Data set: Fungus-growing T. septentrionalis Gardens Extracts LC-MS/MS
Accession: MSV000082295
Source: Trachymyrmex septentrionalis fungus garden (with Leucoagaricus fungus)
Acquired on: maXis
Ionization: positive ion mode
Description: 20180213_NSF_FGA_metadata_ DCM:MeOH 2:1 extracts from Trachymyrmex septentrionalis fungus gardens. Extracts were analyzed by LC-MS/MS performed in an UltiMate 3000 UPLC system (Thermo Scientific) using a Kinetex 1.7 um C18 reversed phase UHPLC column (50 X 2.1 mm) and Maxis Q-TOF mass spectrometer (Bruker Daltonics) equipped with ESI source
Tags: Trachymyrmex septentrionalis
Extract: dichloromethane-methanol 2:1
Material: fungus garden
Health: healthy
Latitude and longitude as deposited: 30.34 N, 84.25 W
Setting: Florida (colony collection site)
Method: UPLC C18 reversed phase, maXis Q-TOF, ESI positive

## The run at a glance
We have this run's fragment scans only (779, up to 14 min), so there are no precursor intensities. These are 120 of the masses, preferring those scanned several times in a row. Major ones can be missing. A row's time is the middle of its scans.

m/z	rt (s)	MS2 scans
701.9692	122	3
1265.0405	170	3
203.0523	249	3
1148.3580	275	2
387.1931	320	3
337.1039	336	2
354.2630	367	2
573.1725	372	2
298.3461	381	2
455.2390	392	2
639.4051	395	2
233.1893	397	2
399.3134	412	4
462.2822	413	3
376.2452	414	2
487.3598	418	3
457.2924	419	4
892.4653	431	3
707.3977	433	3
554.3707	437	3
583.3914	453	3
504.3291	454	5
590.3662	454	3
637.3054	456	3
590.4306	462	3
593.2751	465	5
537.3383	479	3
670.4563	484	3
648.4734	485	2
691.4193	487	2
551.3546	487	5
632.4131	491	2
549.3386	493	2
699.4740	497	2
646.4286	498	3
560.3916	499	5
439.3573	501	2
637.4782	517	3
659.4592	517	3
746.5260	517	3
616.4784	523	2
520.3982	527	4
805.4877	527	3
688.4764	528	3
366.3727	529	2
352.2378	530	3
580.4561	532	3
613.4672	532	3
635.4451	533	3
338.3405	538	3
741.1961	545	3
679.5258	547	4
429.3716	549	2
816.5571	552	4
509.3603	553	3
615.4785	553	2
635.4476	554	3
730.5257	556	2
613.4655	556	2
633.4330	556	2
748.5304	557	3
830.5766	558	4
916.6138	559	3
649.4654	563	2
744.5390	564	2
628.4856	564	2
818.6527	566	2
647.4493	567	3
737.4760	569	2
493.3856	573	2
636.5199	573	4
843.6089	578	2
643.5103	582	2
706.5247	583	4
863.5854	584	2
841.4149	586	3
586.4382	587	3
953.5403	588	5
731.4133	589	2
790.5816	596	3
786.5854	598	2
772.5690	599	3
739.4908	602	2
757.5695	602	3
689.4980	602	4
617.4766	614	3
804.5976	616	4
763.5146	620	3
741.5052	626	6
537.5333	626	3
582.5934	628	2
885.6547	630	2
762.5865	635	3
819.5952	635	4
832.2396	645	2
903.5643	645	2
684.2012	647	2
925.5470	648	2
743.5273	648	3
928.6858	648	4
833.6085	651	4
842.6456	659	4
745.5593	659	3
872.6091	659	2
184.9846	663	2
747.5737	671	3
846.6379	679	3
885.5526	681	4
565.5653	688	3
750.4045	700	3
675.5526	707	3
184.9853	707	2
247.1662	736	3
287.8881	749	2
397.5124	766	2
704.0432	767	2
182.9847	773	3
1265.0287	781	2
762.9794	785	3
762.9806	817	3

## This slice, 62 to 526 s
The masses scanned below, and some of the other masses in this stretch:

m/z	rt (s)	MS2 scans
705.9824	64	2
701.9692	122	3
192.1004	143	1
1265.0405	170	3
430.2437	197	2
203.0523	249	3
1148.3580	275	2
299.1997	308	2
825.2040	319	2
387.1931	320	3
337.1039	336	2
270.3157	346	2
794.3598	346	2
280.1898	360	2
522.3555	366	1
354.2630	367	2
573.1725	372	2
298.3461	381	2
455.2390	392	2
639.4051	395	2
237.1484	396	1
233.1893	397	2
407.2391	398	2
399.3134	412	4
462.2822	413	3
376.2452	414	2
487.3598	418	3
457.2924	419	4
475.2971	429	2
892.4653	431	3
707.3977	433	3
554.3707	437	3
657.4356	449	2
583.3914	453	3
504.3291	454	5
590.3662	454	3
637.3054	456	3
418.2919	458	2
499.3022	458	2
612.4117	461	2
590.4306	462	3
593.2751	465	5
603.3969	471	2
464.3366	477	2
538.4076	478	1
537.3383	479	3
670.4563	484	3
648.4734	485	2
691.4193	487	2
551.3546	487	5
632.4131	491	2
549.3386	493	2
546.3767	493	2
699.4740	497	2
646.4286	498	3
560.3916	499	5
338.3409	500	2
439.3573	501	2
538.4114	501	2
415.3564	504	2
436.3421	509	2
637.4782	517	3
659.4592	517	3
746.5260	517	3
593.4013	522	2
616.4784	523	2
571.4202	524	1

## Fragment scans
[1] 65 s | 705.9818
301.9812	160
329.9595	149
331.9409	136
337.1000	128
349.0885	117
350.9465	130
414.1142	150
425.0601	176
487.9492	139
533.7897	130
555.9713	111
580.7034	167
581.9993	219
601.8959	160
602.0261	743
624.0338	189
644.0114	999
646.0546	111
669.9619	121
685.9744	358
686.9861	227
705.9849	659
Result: Neutral losses: HF to 685.9744, 2 H2O to 669.9619.

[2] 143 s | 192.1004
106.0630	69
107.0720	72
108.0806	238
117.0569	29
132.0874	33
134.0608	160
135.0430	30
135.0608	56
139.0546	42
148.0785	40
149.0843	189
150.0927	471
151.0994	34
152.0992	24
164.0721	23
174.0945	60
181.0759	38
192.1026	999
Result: Composition C11H14NO2+; not identified further. Confidence 1.00. Likely class: Pyridines and derivatives.
Annotated peaks:
  m/z 192.1026 precursor
  m/z 164.0721 C9H10NO2+ loss of C2H4
  m/z 150.0927 C9H12NO+ loss of C2H2O
  m/z 149.0843 C9H11NO+•
  m/z 139.0546 C11H7+ loss of 2 H2O + NH3
  m/z 135.0430 C8H7O2+ loss of C3H7N
  m/z 134.0608 C8H8NO+ loss of C3H6O
  m/z 108.0806 C7H10N+ loss of C4H4O2
  m/z 107.0720 C7H9N+•

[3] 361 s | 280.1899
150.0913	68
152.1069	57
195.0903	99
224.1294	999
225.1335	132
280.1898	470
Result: C16H26NO3+; most likely C16H25NO3 as [M+H]+. No structure assigned. Confidence 0.97.
Annotated peaks:
  m/z 280.1898 precursor
  m/z 224.1294 C12H18NO3+ loss of C4H8
  m/z 152.1069 C9H14NO+ loss of C7H12O2
  m/z 150.0913 C9H12NO+ loss of C7H14O2

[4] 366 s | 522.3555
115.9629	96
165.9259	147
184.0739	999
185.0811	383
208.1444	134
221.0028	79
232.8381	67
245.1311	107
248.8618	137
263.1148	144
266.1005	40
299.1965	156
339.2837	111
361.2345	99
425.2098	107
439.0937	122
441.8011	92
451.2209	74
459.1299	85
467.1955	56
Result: Composition C26H53NO7P+; not identified further. Confidence 0.97.
Annotated peaks:
  m/z 299.1965 C13H32O5P+
  m/z 208.1444 C13H20O2+•
  m/z 185.0811 C9H13O4+
  m/z 184.0739 C5H15NO4P+

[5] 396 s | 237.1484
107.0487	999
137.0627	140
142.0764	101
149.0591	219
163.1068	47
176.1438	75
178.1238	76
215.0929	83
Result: Candidate ion formulas, none certain: C14H21O3+, score 0.56. If C14H21O3+: fragments: 149.0591 C9H9O2+, 107.0487 C7H7O+.

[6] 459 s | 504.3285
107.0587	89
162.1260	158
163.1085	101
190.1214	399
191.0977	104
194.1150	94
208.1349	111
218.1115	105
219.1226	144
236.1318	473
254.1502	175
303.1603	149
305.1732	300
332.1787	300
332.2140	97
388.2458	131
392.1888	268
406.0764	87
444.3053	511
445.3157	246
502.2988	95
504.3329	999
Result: C27H47NNaO6+; most likely C27H47NO6 as [M+Na]+. No structure assigned. This scan alone may not settle the call. Confidence 0.87.
Annotated peaks:
  m/z 504.3329 precursor
  m/z 444.3053 C25H43NNaO4+ loss of C2H4O2
  m/z 388.2458 C21H35NNaO4+ loss of C6H12O2
  m/z 254.1502 C15H21NNaO+
  m/z 219.1226 C10H19O5+
  m/z 208.1349 C12H18NO2+
  m/z 194.1150 C9H17NNaO2+
  m/z 163.1085 C9H16NaO+
  m/z 162.1260 C9H17NNa+

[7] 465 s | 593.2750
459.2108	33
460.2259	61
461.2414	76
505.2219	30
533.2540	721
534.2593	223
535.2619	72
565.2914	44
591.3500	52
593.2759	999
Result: Best ion formula, uncertain: C35H37N4O5+. Confidence 0.54.
Annotated peaks:
  m/z 593.2759 precursor
  m/z 533.2540 C33H33N4O3+ loss of C2H4O2
  m/z 505.2219 C31H29N4O3+ loss of C4H8O2
  m/z 461.2414 C28H33N2O4+ loss of C7H4N2O
  m/z 459.2108 C31H27N2O2+ loss of C4H10N2O3

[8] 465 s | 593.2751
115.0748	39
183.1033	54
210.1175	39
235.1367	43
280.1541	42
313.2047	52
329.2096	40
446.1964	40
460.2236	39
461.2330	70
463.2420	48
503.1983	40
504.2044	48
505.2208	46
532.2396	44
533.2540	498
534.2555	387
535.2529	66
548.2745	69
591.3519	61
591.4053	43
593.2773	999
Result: Neutral losses: C2H4O2 to 533.2540, C5H8O4 to 461.2330.

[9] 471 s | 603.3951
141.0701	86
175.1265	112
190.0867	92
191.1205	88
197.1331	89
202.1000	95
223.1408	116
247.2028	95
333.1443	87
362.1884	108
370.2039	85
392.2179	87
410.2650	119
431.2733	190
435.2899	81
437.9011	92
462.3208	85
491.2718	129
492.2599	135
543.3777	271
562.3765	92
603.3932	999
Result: Neutral losses: C2H4O2 to 543.3777. By mass alone: 141.0701 C11H9+.

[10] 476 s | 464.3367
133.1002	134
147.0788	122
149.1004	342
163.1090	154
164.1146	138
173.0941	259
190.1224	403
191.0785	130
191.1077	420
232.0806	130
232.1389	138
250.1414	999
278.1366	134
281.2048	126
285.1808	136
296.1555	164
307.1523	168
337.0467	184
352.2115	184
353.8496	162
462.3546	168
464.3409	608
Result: Best ion formula, uncertain: C27H46NO5+.

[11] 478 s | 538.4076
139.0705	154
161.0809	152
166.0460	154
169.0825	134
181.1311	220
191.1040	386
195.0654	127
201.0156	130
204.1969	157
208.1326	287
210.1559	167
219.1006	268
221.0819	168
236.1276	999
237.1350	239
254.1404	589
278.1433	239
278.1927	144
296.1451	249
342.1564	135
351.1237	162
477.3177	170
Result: Best ion formula, uncertain: C31H56NO6+.

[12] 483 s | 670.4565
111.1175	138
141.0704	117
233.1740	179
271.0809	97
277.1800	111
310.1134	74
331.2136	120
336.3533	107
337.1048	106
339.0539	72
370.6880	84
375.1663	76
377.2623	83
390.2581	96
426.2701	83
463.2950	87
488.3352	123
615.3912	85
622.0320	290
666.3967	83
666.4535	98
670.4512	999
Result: By mass alone: 141.0704 C11H9+, 111.1175 C8H15+.

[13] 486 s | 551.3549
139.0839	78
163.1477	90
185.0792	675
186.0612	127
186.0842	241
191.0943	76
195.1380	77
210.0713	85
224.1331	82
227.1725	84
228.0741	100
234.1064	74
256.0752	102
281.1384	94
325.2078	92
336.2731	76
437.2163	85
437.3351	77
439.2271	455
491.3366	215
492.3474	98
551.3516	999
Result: C29H52NaO8+; most likely C29H52O8 as [M+Na]+. No structure assigned. This scan alone may not settle the call. Confidence 0.79.
Annotated peaks:
  m/z 551.3516 precursor
  m/z 492.3474 C29H48O6+•
  m/z 439.2271 C21H36NaO8+ loss of C8H16
  m/z 437.2163 C21H34NaO8+ loss of C8H18
  m/z 195.1380 C12H19O2+
  m/z 185.0792 C7H14NaO4+
  m/z 163.1477 C12H19+

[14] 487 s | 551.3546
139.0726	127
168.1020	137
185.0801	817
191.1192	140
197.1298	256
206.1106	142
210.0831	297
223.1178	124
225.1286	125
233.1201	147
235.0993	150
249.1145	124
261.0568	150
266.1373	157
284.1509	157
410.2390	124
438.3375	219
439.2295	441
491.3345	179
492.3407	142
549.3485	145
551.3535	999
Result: C29H52NaO8+; most likely C29H52O8 as [M+Na]+. No structure assigned. This scan alone may not settle the call. Confidence 0.79.
Annotated peaks:
  m/z 551.3535 precursor
  m/z 491.3345 C27H48NaO6+ loss of C2H4O2
  m/z 439.2295 C21H36NaO8+ loss of C8H16
  m/z 438.3375 C26H46O5+•
  m/z 225.1286 C16H17O+
  m/z 223.1178 C9H19O6+
  m/z 206.1106 C16H14+•
  m/z 185.0801 C9H13O4+
  m/z 139.0726 C6H12NaO2+

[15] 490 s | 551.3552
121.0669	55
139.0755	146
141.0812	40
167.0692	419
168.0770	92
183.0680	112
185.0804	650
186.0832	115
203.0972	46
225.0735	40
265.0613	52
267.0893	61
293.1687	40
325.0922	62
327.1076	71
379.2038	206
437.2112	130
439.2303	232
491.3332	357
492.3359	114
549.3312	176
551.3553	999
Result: C29H52NaO8+; most likely C29H52O8 as [M+Na]+. No structure assigned. Confidence 0.82.
Annotated peaks:
  m/z 551.3553 precursor
  m/z 491.3332 C27H48NaO6+ loss of C2H4O2
  m/z 439.2303 C21H36NaO8+ loss of C8H16
  m/z 327.1076 C13H20NaO8+
  m/z 325.0922 C13H18NaO8+
  m/z 225.0735 C9H14NaO5+
  m/z 185.0804 C9H13O4+
  m/z 139.0755 C8H11O2+

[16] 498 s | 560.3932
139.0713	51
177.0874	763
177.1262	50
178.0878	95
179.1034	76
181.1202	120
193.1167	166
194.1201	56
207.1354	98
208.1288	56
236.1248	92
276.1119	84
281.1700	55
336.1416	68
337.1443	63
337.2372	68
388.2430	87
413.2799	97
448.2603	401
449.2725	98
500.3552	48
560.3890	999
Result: C31H55NNaO6+; most likely C31H55NO6 as [M+Na]+. No structure assigned. This scan alone may not settle the call. Confidence 0.76.
Annotated peaks:
  m/z 560.3890 precursor
  m/z 449.2725 C23H40NNaO6+•
  m/z 336.1416 C15H23NNaO6+
  m/z 236.1248 C11H19NNaO3+
  m/z 207.1354 C11H20NaO2+
  m/z 181.1202 C9H18NaO2+
  m/z 179.1034 C9H16NaO2+
  m/z 177.0874 C9H14NaO2+

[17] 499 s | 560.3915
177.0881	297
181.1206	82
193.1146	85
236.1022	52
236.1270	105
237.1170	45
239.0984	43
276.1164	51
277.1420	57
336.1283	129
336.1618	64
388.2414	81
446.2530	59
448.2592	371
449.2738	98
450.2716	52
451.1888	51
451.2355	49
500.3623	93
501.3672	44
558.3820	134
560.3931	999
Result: Best ion formula, uncertain: C31H55NNaO6+. This scan alone may not settle the call.

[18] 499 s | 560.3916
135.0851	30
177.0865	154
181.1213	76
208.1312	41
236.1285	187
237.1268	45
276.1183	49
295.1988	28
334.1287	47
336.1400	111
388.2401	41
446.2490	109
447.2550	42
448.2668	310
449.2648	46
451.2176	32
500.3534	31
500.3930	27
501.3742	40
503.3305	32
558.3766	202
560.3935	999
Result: C31H55NNaO6+; most likely C31H55NO6 as [M+Na]+. No structure assigned. This scan alone may not settle the call. Confidence 0.78.
Annotated peaks:
  m/z 560.3935 precursor
  m/z 448.2668 C23H39NNaO6+ loss of C8H16
  m/z 446.2490 C23H37NNaO6+ loss of C8H18
  m/z 336.1400 C15H23NNaO6+
  m/z 334.1287 C15H21NNaO6+
  m/z 236.1285 C13H18NO3+
  m/z 208.1312 C10H19NNaO2+

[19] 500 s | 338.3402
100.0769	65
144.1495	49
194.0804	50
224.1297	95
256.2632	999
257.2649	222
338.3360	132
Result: C22H44NO+; most likely C22H43NO as [M+H]+. No structure assigned. This scan alone may not settle the call. Confidence 0.75.
Structure candidates for C22H43NO [M+H]+, most likely first:
  N-cyclohexylhexadecanamide, CCCCCCCCCCCCCCCC(=O)NC1CCCCC1 0.27
  something else 0.73
Annotated peaks:
  m/z 256.2632 C16H34NO+ loss of C6H10
  m/z 100.0769 C5H10NO+

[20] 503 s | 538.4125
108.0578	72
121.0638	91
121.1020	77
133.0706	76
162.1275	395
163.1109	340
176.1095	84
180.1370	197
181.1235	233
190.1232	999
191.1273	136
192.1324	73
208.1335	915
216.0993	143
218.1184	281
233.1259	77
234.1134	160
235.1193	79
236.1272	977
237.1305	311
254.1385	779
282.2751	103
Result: Comes out with scan 16, and together they fit one molecule, C31H55NO6, as [M+Na]+ there and [M+H]+ here. That would make the ion C31H56NO6+.
Annotated peaks:
  m/z 254.1385 C13H20NO4+
  m/z 236.1272 C13H18NO3+
  m/z 234.1134 C13H16NO3+
  m/z 218.1184 C13H16NO2+
  m/z 208.1335 C12H18NO2+
  m/z 190.1232 C12H16NO+
  m/z 181.1235 C11H17O2+
  m/z 180.1370 C11H18NO+
  m/z 163.1109 C11H15O+
  m/z 162.1275 C11H16N+
  m/z 121.1020 C9H13+
  m/z 121.0638 C8H9O+

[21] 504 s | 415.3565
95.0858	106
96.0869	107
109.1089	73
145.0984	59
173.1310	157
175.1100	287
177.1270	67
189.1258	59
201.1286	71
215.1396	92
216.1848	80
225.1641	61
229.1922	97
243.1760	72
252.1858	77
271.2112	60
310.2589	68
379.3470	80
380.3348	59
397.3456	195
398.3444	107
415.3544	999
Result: Best ion formula, uncertain: C28H47O2+.

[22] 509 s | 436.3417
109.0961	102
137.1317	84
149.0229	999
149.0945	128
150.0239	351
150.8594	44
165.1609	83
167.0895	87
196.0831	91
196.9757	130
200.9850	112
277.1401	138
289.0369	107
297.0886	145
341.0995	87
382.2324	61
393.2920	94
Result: Best ion formula, uncertain: C26H46NO4+. Some main peaks are unassigned, so the spectrum may be mixed.

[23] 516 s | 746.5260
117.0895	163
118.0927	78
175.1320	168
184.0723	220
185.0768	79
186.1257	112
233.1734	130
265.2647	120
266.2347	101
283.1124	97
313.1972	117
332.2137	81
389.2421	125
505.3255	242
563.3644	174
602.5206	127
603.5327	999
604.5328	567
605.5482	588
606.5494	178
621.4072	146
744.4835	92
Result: Best ion formula, uncertain: C36H76NO14+. The call may need more than this one scan.

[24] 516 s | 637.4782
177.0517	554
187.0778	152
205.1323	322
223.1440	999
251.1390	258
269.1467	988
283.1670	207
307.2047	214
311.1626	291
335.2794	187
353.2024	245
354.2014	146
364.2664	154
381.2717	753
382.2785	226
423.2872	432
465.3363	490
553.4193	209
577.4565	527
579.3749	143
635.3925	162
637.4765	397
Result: Candidate ion formulas, none certain: C36H65N2O7+, score 0.26. Neutral losses: C2H4O2 to 577.4565.

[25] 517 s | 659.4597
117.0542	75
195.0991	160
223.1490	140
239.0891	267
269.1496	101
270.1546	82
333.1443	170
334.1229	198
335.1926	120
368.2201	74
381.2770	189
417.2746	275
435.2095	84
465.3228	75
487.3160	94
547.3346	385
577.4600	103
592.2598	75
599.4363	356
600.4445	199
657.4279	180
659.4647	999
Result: Best ion formula, uncertain: C36H64N2NaO7+. The call may need more than this one scan. Confidence 0.59.
Annotated peaks:
  m/z 659.4647 precursor
  m/z 600.4445 C34H61N2NaO5+•
  m/z 599.4363 C34H60N2NaO5+ loss of C2H4O2
  m/z 547.3346 C28H48N2NaO7+ loss of C8H16
  m/z 487.3160 C26H44N2NaO5+ loss of C10H20O2
  m/z 435.2095 C20H32N2NaO7+
  m/z 368.2201 C21H31NNaO3+
  m/z 335.1926 C16H28N2NaO4+
  m/z 270.1546 C10H24NO7+
  m/z 223.1490 C17H19+
  m/z 117.0542 C5H9O3+

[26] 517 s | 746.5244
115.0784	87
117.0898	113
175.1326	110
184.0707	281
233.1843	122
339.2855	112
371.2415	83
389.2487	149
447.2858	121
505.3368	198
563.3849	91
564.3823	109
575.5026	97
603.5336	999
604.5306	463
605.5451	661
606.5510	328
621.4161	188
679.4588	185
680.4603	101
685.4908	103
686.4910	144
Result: Best ion formula, uncertain: C36H76NO14+. The call may need more than this one scan.

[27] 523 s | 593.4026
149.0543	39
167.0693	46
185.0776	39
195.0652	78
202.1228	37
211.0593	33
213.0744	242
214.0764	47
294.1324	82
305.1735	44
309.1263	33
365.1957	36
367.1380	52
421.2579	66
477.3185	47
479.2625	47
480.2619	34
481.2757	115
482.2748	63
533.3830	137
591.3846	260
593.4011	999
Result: Composition C32H58NaO8+; not identified further. Confidence 0.93. Likely class: Carboxylic acids and derivatives.
Annotated peaks:
  m/z 593.4011 precursor
  m/z 481.2757 C24H42NaO8+ loss of C8H16
  m/z 479.2625 C24H40NaO8+ loss of C8H18
  m/z 477.3185 C26H46NaO6+ loss of C6H12O2
  m/z 421.2579 C22H38NaO6+ loss of C10H20O2
  m/z 367.1380 C16H24NaO8+
  m/z 365.1957 C18H30NaO6+
  m/z 195.0652 C10H11O4+
  m/z 185.0776 C7H14NaO4+

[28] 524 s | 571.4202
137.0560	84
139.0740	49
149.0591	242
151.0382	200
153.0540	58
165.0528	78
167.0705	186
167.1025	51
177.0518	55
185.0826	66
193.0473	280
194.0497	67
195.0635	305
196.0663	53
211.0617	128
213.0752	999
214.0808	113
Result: [M+H]+ of C32H58O8; best candidate, uncertain: tris(2-ethylhexyl) 2-acetyloxypropane-1,2,3-tricarboxylate, CCCCC(CC)COC(=O)CC(CC(=O)OCC(CC)CCCC)(OC(C)=O)C(=O)OCC(CC)CCCC. Another ion of the same compound would help confirm this. Confidence 0.53.
Annotated peaks:
  m/z 213.0752 C10H13O5+
  m/z 211.0617 C10H11O5+
  m/z 167.0705 C9H11O3+
  m/z 153.0540 C8H9O3+
  m/z 151.0382 C8H7O3+
  m/z 149.0591 C9H9O2+

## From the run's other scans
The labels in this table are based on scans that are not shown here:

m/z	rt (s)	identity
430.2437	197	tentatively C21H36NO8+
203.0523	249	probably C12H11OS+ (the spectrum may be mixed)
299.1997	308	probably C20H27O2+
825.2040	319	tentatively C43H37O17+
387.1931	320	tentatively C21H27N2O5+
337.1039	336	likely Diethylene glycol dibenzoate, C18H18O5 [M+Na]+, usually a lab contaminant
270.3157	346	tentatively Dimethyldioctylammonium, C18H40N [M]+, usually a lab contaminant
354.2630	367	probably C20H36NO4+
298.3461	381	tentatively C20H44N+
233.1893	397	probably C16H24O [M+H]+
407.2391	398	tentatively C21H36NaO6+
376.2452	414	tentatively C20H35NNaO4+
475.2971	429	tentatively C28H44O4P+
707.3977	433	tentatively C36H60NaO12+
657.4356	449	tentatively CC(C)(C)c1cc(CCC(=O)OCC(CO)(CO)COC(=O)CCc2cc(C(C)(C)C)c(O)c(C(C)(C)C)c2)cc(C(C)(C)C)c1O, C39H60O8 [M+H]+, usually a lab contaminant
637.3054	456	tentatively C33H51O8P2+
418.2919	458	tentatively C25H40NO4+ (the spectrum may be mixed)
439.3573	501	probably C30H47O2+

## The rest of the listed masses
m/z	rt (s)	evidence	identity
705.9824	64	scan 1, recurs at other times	unknown (perhaps background, or a peak's tail)
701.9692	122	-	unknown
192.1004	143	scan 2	C11H14NO2+
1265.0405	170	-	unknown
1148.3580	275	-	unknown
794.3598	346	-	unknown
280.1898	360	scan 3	probably C16H25NO3 [M+H]+
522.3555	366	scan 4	C26H53NO7P+
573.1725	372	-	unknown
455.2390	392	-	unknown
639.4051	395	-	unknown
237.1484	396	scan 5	unknown
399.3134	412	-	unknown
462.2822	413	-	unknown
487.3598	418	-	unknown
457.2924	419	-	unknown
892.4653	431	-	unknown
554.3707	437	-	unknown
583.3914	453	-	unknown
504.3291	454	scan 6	probably C27H47NO6 [M+Na]+
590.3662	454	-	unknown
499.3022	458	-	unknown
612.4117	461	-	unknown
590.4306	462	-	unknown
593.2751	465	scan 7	tentatively C35H37N4O5+
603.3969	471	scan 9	unknown
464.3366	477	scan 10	tentatively C27H46NO5+
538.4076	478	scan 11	tentatively C31H56NO6+
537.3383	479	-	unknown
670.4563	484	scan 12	unknown
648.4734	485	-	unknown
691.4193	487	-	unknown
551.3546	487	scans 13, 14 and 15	probably C29H52O8 [M+Na]+
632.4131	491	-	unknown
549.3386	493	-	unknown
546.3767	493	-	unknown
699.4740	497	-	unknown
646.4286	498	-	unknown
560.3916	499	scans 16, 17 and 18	probably C31H55NO6 [M+Na]+
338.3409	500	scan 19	probably C22H43NO [M+H]+
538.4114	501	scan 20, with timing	probably [M+H]+ of the molecule that gives 560.3916 (C31H55NO6)
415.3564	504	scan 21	tentatively C28H47O2+
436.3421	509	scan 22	tentatively C26H46NO4+ (the spectrum may be mixed)
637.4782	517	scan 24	unknown
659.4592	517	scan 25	tentatively C36H64N2NaO7+
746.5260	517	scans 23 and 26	tentatively C36H76NO14+
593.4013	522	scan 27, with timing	probably [M+Na]+ of the molecule that gives 571.4202 (C32H58O8), usually a lab contaminant
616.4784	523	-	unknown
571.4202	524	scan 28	tentatively tris(2-ethylhexyl) 2-acetyloxypropane-1,2,3-tricarboxylate, C32H58O8 [M+H]+, usually a lab contaminant

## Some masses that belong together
- At 499 s, 2 masses probably come from one molecule, C31H55NO6: 560.3916 [M+Na]+ and 538.4114 [M+H]+.
- At 524 s, 2 masses probably come from one molecule, tentatively tris(2-ethylhexyl) 2-acetyloxypropane-1,2,3-tricarboxylate (C32H58O8), usually a lab contaminant: 571.4202 [M+H]+ and 593.4013 [M+Na]+.